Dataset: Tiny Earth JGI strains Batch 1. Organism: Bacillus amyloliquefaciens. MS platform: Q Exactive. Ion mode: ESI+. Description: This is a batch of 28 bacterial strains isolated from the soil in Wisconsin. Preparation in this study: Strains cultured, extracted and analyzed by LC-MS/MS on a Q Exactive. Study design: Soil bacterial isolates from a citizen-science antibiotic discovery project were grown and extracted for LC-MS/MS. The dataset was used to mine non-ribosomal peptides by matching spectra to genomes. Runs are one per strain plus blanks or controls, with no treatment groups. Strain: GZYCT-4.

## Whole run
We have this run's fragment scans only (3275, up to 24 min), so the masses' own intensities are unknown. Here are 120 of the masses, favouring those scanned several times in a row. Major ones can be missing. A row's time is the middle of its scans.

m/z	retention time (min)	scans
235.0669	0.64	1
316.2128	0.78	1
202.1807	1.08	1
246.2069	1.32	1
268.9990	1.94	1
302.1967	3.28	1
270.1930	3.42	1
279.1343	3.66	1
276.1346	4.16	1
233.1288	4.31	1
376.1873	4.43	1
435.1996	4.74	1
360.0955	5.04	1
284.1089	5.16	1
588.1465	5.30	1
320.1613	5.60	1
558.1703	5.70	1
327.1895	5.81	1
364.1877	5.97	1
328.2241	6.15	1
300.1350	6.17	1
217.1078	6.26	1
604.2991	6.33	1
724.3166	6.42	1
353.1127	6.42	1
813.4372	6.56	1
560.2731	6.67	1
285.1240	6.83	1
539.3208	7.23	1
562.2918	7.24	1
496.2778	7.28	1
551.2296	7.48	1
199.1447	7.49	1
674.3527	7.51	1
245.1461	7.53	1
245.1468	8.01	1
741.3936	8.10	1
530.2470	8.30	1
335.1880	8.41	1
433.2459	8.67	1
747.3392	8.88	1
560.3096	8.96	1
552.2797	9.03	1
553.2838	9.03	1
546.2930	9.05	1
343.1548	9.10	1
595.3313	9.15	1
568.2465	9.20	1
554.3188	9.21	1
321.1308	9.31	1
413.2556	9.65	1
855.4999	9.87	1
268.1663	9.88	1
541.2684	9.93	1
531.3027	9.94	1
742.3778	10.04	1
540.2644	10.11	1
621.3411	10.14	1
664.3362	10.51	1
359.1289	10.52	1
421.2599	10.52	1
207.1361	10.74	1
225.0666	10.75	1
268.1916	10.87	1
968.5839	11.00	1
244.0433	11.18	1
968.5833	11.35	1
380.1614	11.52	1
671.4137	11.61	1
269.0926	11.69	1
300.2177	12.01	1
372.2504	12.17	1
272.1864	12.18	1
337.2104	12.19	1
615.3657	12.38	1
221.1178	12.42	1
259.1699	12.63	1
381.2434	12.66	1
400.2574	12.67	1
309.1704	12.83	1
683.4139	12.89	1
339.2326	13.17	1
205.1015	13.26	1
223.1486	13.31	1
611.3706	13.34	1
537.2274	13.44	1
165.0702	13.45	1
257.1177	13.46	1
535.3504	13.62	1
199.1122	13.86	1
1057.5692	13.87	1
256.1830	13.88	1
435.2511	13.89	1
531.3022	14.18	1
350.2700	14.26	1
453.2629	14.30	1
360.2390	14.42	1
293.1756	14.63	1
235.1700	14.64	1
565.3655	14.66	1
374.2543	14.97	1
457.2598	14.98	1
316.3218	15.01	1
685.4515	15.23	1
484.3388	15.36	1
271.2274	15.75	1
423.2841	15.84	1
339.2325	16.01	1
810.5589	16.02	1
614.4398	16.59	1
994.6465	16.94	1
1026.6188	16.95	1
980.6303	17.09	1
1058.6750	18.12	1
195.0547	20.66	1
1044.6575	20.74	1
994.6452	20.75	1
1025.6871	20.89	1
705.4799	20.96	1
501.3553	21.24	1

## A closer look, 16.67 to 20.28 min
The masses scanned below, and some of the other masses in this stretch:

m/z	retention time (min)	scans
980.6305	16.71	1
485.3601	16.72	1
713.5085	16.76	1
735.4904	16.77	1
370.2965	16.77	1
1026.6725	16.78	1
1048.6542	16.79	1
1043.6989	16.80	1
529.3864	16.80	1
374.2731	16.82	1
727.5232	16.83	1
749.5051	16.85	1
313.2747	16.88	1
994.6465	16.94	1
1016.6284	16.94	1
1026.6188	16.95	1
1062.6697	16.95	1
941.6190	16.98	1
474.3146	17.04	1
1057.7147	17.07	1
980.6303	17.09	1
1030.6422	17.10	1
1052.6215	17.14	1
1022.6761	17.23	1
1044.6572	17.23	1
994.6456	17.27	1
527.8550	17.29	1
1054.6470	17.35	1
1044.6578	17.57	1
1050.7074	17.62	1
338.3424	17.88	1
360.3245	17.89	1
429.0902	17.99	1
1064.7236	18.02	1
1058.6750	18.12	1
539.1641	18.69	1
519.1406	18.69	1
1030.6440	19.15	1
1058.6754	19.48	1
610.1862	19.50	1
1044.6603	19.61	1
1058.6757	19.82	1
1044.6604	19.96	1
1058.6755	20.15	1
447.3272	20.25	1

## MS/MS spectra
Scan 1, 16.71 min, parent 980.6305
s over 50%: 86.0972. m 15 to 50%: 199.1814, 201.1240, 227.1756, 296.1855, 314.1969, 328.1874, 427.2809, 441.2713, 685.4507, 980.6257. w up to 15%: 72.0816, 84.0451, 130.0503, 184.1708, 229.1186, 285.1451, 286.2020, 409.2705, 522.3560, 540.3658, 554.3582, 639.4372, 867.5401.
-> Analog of Surfactin B (CC(C)CCCCCCCCC1CC(=O)NC(CCC(=O)O)C(=O)NC(CC(C)C)C(=O)NC(CC(C)C)C(=O)NC(C(C)C)C(=O)NC(CC(=O)O)C(=O)NC(CC(C)C)C(=O)NC(CC(C)C)C(=O)O1); mass difference -42.0470, -C3H6. Likely C49H85N7O13, observed as [M+H]+. Most simply C3H6 fewer (shorter chain), position undetermined. Treat the relationship as a lead only.

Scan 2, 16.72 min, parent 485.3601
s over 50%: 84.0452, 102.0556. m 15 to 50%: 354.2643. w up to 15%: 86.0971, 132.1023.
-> Likely formula C26H48N2O6 ([M+H]+, ion C26H49N2O6+). Likely class: Carboxylic acids and derivatives.

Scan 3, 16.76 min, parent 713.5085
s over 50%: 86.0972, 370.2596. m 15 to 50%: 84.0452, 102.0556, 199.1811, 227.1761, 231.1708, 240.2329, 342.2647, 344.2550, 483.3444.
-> Likely formula C37H68N4O9 ([M+H]+, ion C37H69N4O9+). Likely class: Carboxylic acids and derivatives.
Structure candidates for C37H68N4O9 [M+H]+, most likely first: Gageotetrin C, CCC(C)CC(C)CCCCC(O)CC(=O)NC(CCC(=O)O)C(=O)NC(CC(C)C)C(=O)NC(CC(C)C)C(=O)NC(CC(C)C)C(=O)O: 0.06 | CCC(C)CC(C)CCCCCC(O)CC(=O)NC(CCC(=O)O)C(=O)NC(CC(C)C)C(=O)NC(CC(C)C)C(=O)NC(C(=O)O)C(C)C (in silico): 0.04 | CCC(C)CCCCCCCCC(O)CC(=O)NC(CCC(=O)O)C(=O)NC(CC(C)C)C(=O)NC(CC(C)C)C(=O)NC(C(=O)O)C(C)C (in silico): 0.03 | none of these: 0.87

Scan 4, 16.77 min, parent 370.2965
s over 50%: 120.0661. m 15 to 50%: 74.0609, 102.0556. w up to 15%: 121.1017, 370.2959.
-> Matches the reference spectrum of FA 17:1 amide of threonine: C21H39NO4, ion [M+H]+. The chain is known only by its carbons and double bonds. Class: N-acyl amide.

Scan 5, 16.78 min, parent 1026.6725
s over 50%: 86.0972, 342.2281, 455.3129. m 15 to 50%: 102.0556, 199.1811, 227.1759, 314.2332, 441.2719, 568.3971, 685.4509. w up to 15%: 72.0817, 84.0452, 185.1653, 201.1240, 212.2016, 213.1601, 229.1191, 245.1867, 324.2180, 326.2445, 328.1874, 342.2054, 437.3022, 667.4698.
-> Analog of Surfactin A (CC(C)CCCCCCCC1CC(=O)NC(CCC(=O)O)C(=O)NC(CC(C)C)C(=O)NC(CC(C)C)C(=O)NC(C(C)C)C(=O)NC(CC(=O)O)C(=O)NC(CC(C)C)C(=O)NC(CC(C)C)C(=O)O1); mass difference +18.0106, +H2O. That gives C51H92N7O14+. Suggests water added: a hydrated form, or a less dehydrated ion of the same compound. The formula is firmer than the structure.

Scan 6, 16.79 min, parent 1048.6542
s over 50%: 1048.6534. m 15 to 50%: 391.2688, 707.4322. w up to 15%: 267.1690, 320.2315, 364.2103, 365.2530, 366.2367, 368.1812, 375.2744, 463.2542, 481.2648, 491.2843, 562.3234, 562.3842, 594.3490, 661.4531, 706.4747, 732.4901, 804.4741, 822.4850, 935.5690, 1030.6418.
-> [M+Na]+ of C51H91N7O14; a weak lead is CC(C)CCCCCCCC(O)CC(=O)NC(CCC(=O)O)C(=O)NC(CC(C)C)C(=O)NC(CC(C)C)C(=O)NC(C(=O)NC(CC(=O)O)C(=O)NC(CC(C)C)C(=O)NC(CC(C)C)C(=O)O)C(C)C or something close to it.

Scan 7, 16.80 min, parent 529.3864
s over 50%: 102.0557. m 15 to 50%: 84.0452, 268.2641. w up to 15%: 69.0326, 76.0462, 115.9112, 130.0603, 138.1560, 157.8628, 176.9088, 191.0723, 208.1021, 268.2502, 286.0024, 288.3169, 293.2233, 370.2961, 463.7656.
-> Tentative composition C28H53N2O7+.

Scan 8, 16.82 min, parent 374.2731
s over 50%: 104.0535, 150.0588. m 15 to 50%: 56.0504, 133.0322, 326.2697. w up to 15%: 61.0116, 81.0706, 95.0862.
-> Likely formula C20H39NO3S ([M+H]+, ion C20H40NO3S+).

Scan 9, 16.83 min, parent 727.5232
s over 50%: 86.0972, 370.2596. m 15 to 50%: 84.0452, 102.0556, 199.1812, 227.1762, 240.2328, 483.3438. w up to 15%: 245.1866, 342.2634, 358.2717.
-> [M+H]+ of C38H70N4O9; a weak lead is Gageopeptide D, CCC(C)CC(C)CCCCCC(O)CC(=O)NC(CC(C)C)C(=O)NC(CCC(=O)O)C(=O)NC(CC(C)C)C(=O)NC(CC(C)C)C(=O)O or something close to it. Likely class: Carboxylic acids and derivatives.

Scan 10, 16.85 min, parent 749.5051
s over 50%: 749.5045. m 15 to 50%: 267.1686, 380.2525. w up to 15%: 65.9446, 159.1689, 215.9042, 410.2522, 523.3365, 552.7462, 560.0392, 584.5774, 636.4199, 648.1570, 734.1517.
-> Comes out with scan 9, and together they fit one molecule, C38H70N4O9, as [M+H]+ there and [M+Na]+ here. [M+Na]+ of C38H70N4O9; a weak lead is Gageopeptide D, CCC(C)CC(C)CCCCCC(O)CC(=O)NC(CC(C)C)C(=O)NC(CCC(=O)O)C(=O)NC(CC(C)C)C(=O)NC(CC(C)C)C(=O)O or something close to it. Likely class: Carboxylic acids and derivatives. This ion alone may not settle the call.

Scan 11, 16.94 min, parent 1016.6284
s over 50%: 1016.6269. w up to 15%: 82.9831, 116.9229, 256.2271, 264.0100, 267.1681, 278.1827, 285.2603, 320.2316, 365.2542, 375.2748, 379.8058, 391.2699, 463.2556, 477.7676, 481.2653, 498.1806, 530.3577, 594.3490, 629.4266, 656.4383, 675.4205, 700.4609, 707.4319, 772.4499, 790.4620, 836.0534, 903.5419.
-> [M+Na]+ of C50H87N7O13; a weak lead is Lipopeptide NO, CC(C)CCCCCCC1CC(=O)NC(CCC(=O)O)C(=O)NC(CC(C)C)C(=O)NC(CC(C)C)C(=O)NC(C(C)C)C(=O)NC(CC(=O)O)C(=O)NC(CC(C)C)C(=O)NC(CC(C)C)C(=O)O1 or something close to it. Likely class: Peptidomimetics.
Structure candidates for C50H87N7O13 [M+Na]+, most likely first: Lipopeptide NO, CC(C)CCCCCCC1CC(=O)NC(CCC(=O)O)C(=O)NC(CC(C)C)C(=O)NC(CC(C)C)C(=O)NC(C(C)C)C(=O)NC(CC(=O)O)C(=O)NC(CC(C)C)C(=O)NC(CC(C)C)C(=O)O1: 0.16 | CCCCCCCCCC1CC(=O)NC(CCC(=O)O)C(=O)NC(CC(C)C)C(=O)NC(CC(C)C)C(=O)NC(C(C)C)C(=O)NC(CC(=O)O)C(=O)NC(CC(C)C)C(=O)NC(CC(C)C)C(=O)O1: 0.09 | CCC(C)C1NC(=O)C(CC(C)C)NC(=O)C(CC(=O)O)NC(=O)C(C(C)C)NC(=O)C(CC(C)C)NC(=O)C(CC(C)C)NC(=O)C(CCC(=O)O)NC(=O)CC(CCCCCCC(C)C)OC1=O (in silico): 0.03 | none of these: 0.72

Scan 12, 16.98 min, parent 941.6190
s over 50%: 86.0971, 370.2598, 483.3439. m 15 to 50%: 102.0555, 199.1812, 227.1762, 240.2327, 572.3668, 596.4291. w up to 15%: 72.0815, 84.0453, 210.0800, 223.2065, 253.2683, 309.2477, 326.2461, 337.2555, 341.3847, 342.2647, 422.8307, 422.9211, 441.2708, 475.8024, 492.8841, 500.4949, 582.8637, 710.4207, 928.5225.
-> Likely formula C47H84N6O13 ([M+H]+, ion C47H85N6O13+).

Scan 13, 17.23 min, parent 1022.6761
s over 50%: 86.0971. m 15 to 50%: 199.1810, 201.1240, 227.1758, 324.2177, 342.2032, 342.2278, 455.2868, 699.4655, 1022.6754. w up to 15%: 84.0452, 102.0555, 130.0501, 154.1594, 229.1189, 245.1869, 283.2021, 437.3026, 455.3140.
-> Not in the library, but it fragments like Surfactin A (CC(C)CCCCCCCC1CC(=O)NC(CCC(=O)O)C(=O)NC(CC(C)C)C(=O)NC(CC(C)C)C(=O)NC(C(C)C)C(=O)NC(CC(=O)O)C(=O)NC(CC(C)C)C(=O)NC(CC(C)C)C(=O)O1) offset by +14.0157 = +CH2. Formula C52H91N7O13, [M+H]+. Suggests one more CH2 (methylated form or homolog). The formula is firmer than the structure.

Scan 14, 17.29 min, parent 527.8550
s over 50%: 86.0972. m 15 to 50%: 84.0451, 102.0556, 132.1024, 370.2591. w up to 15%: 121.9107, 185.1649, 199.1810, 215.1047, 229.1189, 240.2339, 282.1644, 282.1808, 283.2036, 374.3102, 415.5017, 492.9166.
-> Low-mass fragments fit 132.1024 C6H14NO2+, 102.0556 C4H8NO2+, 86.0972 C5H12N+, 84.0451 C4H6NO+. Possible markers: 86.0972 (leucine or isoleucine immonium), 84.0451 (glutamate or glutamine fragment).

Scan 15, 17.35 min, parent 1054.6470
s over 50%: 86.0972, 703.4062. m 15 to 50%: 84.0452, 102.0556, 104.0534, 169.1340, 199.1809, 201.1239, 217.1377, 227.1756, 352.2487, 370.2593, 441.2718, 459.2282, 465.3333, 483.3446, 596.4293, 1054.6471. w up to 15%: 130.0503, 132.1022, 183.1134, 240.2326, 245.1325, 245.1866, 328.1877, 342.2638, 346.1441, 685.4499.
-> Low-mass fragments fit 169.1340 C9H17N2O+, 132.1022 C6H14NO2+, 102.0556 C4H8NO2+, 86.0972 C5H12N+, 84.0452 C4H6NO+. Possible markers: 86.0972 (leucine or isoleucine immonium), 84.0452 (glutamate or glutamine fragment).

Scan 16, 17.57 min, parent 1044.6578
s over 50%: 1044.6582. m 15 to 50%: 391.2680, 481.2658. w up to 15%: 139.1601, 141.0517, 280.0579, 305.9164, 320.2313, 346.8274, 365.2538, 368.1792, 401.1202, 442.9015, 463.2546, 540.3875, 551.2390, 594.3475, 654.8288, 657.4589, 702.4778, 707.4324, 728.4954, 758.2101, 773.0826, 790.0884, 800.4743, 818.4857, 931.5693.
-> [M+Na]+ of C52H91N7O13. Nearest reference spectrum Surfactin B, CC(C)CCCCCCCCC1CC(=O)NC(CCC(=O)O)C(=O)NC(CC(C)C)C(=O)NC(CC(C)C)C(=O)NC(C(C)C)C(=O)NC(CC(=O)O)C(=O)NC(CC(C)C)C(=O)NC(CC(C)C)C(=O)O1; the fit is partial, so an isomer is as likely. Chain, branch and double-bond positions are not determined. (Organic acids and derivatives > Peptidomimetics)

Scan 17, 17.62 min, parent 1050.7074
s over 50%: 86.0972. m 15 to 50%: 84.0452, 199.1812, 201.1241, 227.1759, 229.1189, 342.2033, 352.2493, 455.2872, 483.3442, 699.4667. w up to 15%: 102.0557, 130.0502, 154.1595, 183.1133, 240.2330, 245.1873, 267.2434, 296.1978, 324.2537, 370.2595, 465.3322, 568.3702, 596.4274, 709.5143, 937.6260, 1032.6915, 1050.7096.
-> Likely formula C54H95N7O13 ([M+H]+, ion C54H96N7O13+). Likely class: Peptidomimetics.
Structure candidates for C54H95N7O13 [M+H]+, most likely first: CC(C)CCCCCCCCCC1CC(=O)NC(CCC(=O)O)C(=O)NC(CC(C)C)C(=O)NC(CC(C)C)C(=O)NC(CC(C)C)C(=O)NC(CC(=O)O)C(=O)NC(CC(C)C)C(=O)NC(CC(C)C)C(=O)O1 (in silico): 0.19 | [Ile4,7]Surfactin, CCCCCCCCCCCCC1CC(=O)NC(CCC(=O)O)C(=O)NC(CC(C)C)C(=O)NC(CC(C)C)C(=O)NC(C(C)CC)C(=O)NC(CC(=O)O)C(=O)NC(CC(C)C)C(=O)NC(C(C)CC)C(=O)O1: 0.03 | none of these: 0.78

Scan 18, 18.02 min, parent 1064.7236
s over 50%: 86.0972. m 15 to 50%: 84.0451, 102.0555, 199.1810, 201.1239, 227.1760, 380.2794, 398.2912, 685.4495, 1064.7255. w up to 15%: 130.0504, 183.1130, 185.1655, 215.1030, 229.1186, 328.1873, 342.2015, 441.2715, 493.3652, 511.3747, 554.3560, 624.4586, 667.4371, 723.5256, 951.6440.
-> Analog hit: Surfactin A | CC(C)CCCCCCCC1CC(=O)NC(CCC(=O)O)C(=O)NC(CC(C)C)C(=O)NC(CC(C)C)C(=O)NC(C(C)C)C(=O)NC(CC(=O)O)C(=O)NC(CC(C)C)C(=O)NC(CC(C)C)C(=O)O1 | [M+H]+ | delta +56.0626 | +C4H8. Likely C55H97N7O13, observed as [M+H]+. Treat the relationship as a lead only.

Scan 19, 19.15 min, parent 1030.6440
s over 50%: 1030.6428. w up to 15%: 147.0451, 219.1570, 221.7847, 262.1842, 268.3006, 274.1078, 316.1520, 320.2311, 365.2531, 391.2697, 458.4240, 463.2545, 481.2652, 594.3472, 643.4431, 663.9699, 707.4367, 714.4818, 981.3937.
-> Likely formula C51H89N7O13 ([M+Na]+, ion C51H89N7NaO13+).
Structure candidates for C51H89N7O13 [M+Na]+, most likely first: Surfactin A, CC(C)CCCCCCCC1CC(=O)NC(CCC(=O)O)C(=O)NC(CC(C)C)C(=O)NC(CC(C)C)C(=O)NC(C(C)C)C(=O)NC(CC(=O)O)C(=O)NC(CC(C)C)C(=O)NC(CC(C)C)C(=O)O1: 0.07 | Gageostatin C, CCC(C)CC(C)CCCC=CC(=O)NC(CCC(=O)O)C(=O)NC(CC(C)C)C(=O)NC(CC(C)C)C(=O)NC(C(=O)NC(CC(=O)O)C(=O)NC(CC(C)C)C(=O)NC(CC(C)C)C(=O)O)C(C)C: 0.05 | none of these: 0.88

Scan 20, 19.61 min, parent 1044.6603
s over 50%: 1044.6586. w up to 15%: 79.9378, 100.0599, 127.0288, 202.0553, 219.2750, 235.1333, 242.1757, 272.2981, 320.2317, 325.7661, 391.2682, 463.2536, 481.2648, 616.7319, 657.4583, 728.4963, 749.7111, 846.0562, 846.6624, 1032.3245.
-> Surfactin B, CC(C)CCCCCCCCC1CC(=O)NC(CCC(=O)O)C(=O)NC(CC(C)C)C(=O)NC(CC(C)C)C(=O)NC(C(C)C)C(=O)NC(CC(=O)O)C(=O)NC(CC(C)C)C(=O)NC(CC(C)C)C(=O)O1 or a close isomer (C52H91N7O13, [M+Na]+). Likely class: Peptidomimetics.
Structure candidates for C52H91N7O13 [M+Na]+, most likely first: Surfactin B, CC(C)CCCCCCCCC1CC(=O)NC(CCC(=O)O)C(=O)NC(CC(C)C)C(=O)NC(CC(C)C)C(=O)NC(C(C)C)C(=O)NC(CC(=O)O)C(=O)NC(CC(C)C)C(=O)NC(CC(C)C)C(=O)O1: 0.30 | CCC(C)CCCCCCCC1CC(=O)NC(CCC(=O)O)C(=O)NC(CC(C)C)C(=O)NC(CC(C)C)C(=O)NC(C(C)C)C(=O)NC(CC(=O)O)C(=O)NC(CC(C)C)C(=O)NC(CC(C)C)C(=O)O1: 0.09 | CCC(C)C1NC(=O)C(CC(C)C)NC(=O)C(CC(=O)O)NC(=O)C(C(C)C)NC(=O)C(CC(C)C)NC(=O)C(CC(C)C)NC(=O)C(CCC(=O)O)NC(=O)CC(CCCCCCCCC(C)C)OC1=O: 0.08 | Surfactin, CCCCCCCCCCCC1CC(=O)NC(CCC(=O)O)C(=O)NC(CC(C)C)C(=O)NC(CC(C)C)C(=O)NC(C(C)C)C(=O)NC(CC(=O)O)C(=O)NC(CC(C)C)C(=O)NC(CC(C)C)C(=O)O1: 0.05 | none of these: 0.48

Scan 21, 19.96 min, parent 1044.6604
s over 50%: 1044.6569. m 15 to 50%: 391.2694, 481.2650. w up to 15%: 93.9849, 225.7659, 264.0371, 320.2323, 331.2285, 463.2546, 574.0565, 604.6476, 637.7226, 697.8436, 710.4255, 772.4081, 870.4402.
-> Likely Surfactin B, CC(C)CCCCCCCCC1CC(=O)NC(CCC(=O)O)C(=O)NC(CC(C)C)C(=O)NC(CC(C)C)C(=O)NC(C(C)C)C(=O)NC(CC(=O)O)C(=O)NC(CC(C)C)C(=O)NC(CC(C)C)C(=O)O1 or a close isomer (C52H91N7O13, [M+Na]+). Likely class: Peptidomimetics.
Structure candidates for C52H91N7O13 [M+Na]+, most likely first: Surfactin B, CC(C)CCCCCCCCC1CC(=O)NC(CCC(=O)O)C(=O)NC(CC(C)C)C(=O)NC(CC(C)C)C(=O)NC(C(C)C)C(=O)NC(CC(=O)O)C(=O)NC(CC(C)C)C(=O)NC(CC(C)C)C(=O)O1: 0.16 | Surfactin, CCCCCCCCCCCC1CC(=O)NC(CCC(=O)O)C(=O)NC(CC(C)C)C(=O)NC(CC(C)C)C(=O)NC(C(C)C)C(=O)NC(CC(=O)O)C(=O)NC(CC(C)C)C(=O)NC(CC(C)C)C(=O)O1: 0.14 | none of these: 0.70

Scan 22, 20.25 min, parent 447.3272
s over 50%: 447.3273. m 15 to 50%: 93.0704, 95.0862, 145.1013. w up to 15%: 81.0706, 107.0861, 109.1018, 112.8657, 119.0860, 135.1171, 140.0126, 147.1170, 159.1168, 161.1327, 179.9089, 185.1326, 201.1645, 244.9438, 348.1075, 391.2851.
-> Tentative composition C31H43O2+.

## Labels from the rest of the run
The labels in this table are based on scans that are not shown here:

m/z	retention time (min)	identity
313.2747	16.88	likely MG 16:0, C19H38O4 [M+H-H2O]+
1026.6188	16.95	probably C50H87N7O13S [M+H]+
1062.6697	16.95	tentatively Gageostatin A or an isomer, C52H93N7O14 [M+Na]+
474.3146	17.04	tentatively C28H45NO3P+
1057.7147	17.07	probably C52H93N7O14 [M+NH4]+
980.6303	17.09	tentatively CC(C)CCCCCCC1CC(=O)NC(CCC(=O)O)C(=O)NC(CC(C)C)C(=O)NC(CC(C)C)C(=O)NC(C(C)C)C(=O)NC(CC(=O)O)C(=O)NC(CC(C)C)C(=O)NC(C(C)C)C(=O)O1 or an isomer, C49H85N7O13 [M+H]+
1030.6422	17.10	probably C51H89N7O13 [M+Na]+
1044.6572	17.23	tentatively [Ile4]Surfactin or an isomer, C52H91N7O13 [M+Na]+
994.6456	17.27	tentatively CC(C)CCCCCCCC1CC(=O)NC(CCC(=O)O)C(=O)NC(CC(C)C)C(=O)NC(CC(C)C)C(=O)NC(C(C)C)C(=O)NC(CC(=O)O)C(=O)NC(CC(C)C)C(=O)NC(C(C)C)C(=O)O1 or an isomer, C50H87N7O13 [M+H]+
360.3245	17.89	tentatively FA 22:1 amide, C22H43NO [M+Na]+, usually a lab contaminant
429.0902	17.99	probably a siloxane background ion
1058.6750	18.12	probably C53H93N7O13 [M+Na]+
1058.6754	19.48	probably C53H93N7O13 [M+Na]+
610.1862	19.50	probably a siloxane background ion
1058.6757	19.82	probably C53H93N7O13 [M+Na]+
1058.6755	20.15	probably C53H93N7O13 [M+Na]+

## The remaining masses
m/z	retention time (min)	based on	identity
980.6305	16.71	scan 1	probably C49H85N7O13 [M+H]+
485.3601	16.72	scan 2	probably C26H48N2O6 [M+H]+
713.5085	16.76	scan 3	probably C37H68N4O9 [M+H]+
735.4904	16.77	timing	probably [M+Na]+ of the molecule that gives 713.5085 (C37H68N4O9)
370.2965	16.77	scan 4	putatively FA 17:1 amide of threonine, C21H39NO4 [M+H]+, though it lies in a PEG-type series
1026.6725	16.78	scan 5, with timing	probably [M+H]+ of the molecule that gives 1048.6542 (C51H91N7O14)
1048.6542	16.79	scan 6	tentatively CC(C)CCCCCCCC(O)CC(=O)NC(CCC(=O)O)C(=O)NC(CC(C)C)C(=O)NC(CC(C)C)C(=O)NC(C(=O)NC(CC(=O)O)C(=O)NC(CC(C)C)C(=O)NC(CC(C)C)C(=O)O)C(C)C or an isomer, C51H91N7O14 [M+Na]+
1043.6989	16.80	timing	probably [M+NH4]+ of the molecule that gives 1048.6542 (C51H91N7O14)
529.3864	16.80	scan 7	tentatively C28H53N2O7+
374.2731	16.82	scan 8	probably C20H39NO3S [M+H]+
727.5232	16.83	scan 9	tentatively Gageopeptide D or an isomer, C38H70N4O9 [M+H]+
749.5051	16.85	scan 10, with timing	probably [M+Na]+ of the molecule that gives 727.5232 (tentatively Gageopeptide D or an isomer)
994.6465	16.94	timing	probably [M+H]+ of the molecule that gives 1016.6284 (tentatively Lipopeptide NO or an isomer)
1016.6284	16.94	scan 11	tentatively Lipopeptide NO or an isomer, C50H87N7O13 [M+Na]+
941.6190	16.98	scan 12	probably C47H84N6O13 [M+H]+
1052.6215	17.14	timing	probably [M+2Na-H]+ of the molecule that gives 1030.6422 (C51H89N7O13)
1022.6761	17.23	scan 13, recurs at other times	probably C52H91N7O13 [M+H]+ (perhaps background, or a peak's tail)
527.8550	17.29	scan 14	not assigned
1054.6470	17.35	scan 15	not assigned
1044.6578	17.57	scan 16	tentatively Surfactin B or an isomer, C52H91N7O13 [M+Na]+
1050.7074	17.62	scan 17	probably C54H95N7O13 [M+H]+
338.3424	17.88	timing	probably [M+H]+ of the molecule that gives 360.3245 (tentatively FA 22:1 amide), usually a lab contaminant
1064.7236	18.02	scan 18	probably C55H97N7O13 [M+H]+
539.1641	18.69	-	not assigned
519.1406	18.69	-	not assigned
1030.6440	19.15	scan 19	probably C51H89N7O13 [M+Na]+
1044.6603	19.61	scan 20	Surfactin B or an isomer, C52H91N7O13 [M+Na]+
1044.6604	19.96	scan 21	likely Surfactin B or an isomer, C52H91N7O13 [M+Na]+
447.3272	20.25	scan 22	tentatively C31H43O2+

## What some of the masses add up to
- At 16.76 min, 2 masses probably come from one molecule, C37H68N4O9: 713.5085 [M+H]+ and 735.4904 [M+Na]+.
- At 16.79 min, 3 masses probably come from one molecule, tentatively CC(C)CCCCCCCC(O)CC(=O)NC(CCC(=O)O)C(=O)NC(CC(C)C)C(=O)NC(CC(C)C)C(=O)NC(C(=O)NC(CC(=O)O)C(=O)NC(CC(C)C)C(=O)NC(CC(C)C)C(=O)O)C(C)C or an isomer (C51H91N7O14): 1048.6542 [M+Na]+, 1026.6725 [M+H]+ and 1043.6989 [M+NH4]+.
- At 16.83 min, 2 masses probably come from one molecule, tentatively Gageopeptide D or an isomer (C38H70N4O9): 727.5232 [M+H]+ and 749.5051 [M+Na]+.
- At 16.94 min, 2 masses probably come from one molecule, tentatively Lipopeptide NO or an isomer (C50H87N7O13): 1016.6284 [M+Na]+ and 994.6465 [M+H]+.
- At 17.10 min, 2 masses probably come from one molecule, C51H89N7O13: 1030.6422 [M+Na]+ and 1052.6215 [M+2Na-H]+.
- At 17.89 min, 2 masses probably come from one molecule, tentatively FA 22:1 amide (C22H43NO), usually a lab contaminant: 360.3245 [M+Na]+ and 338.3424 [M+H]+.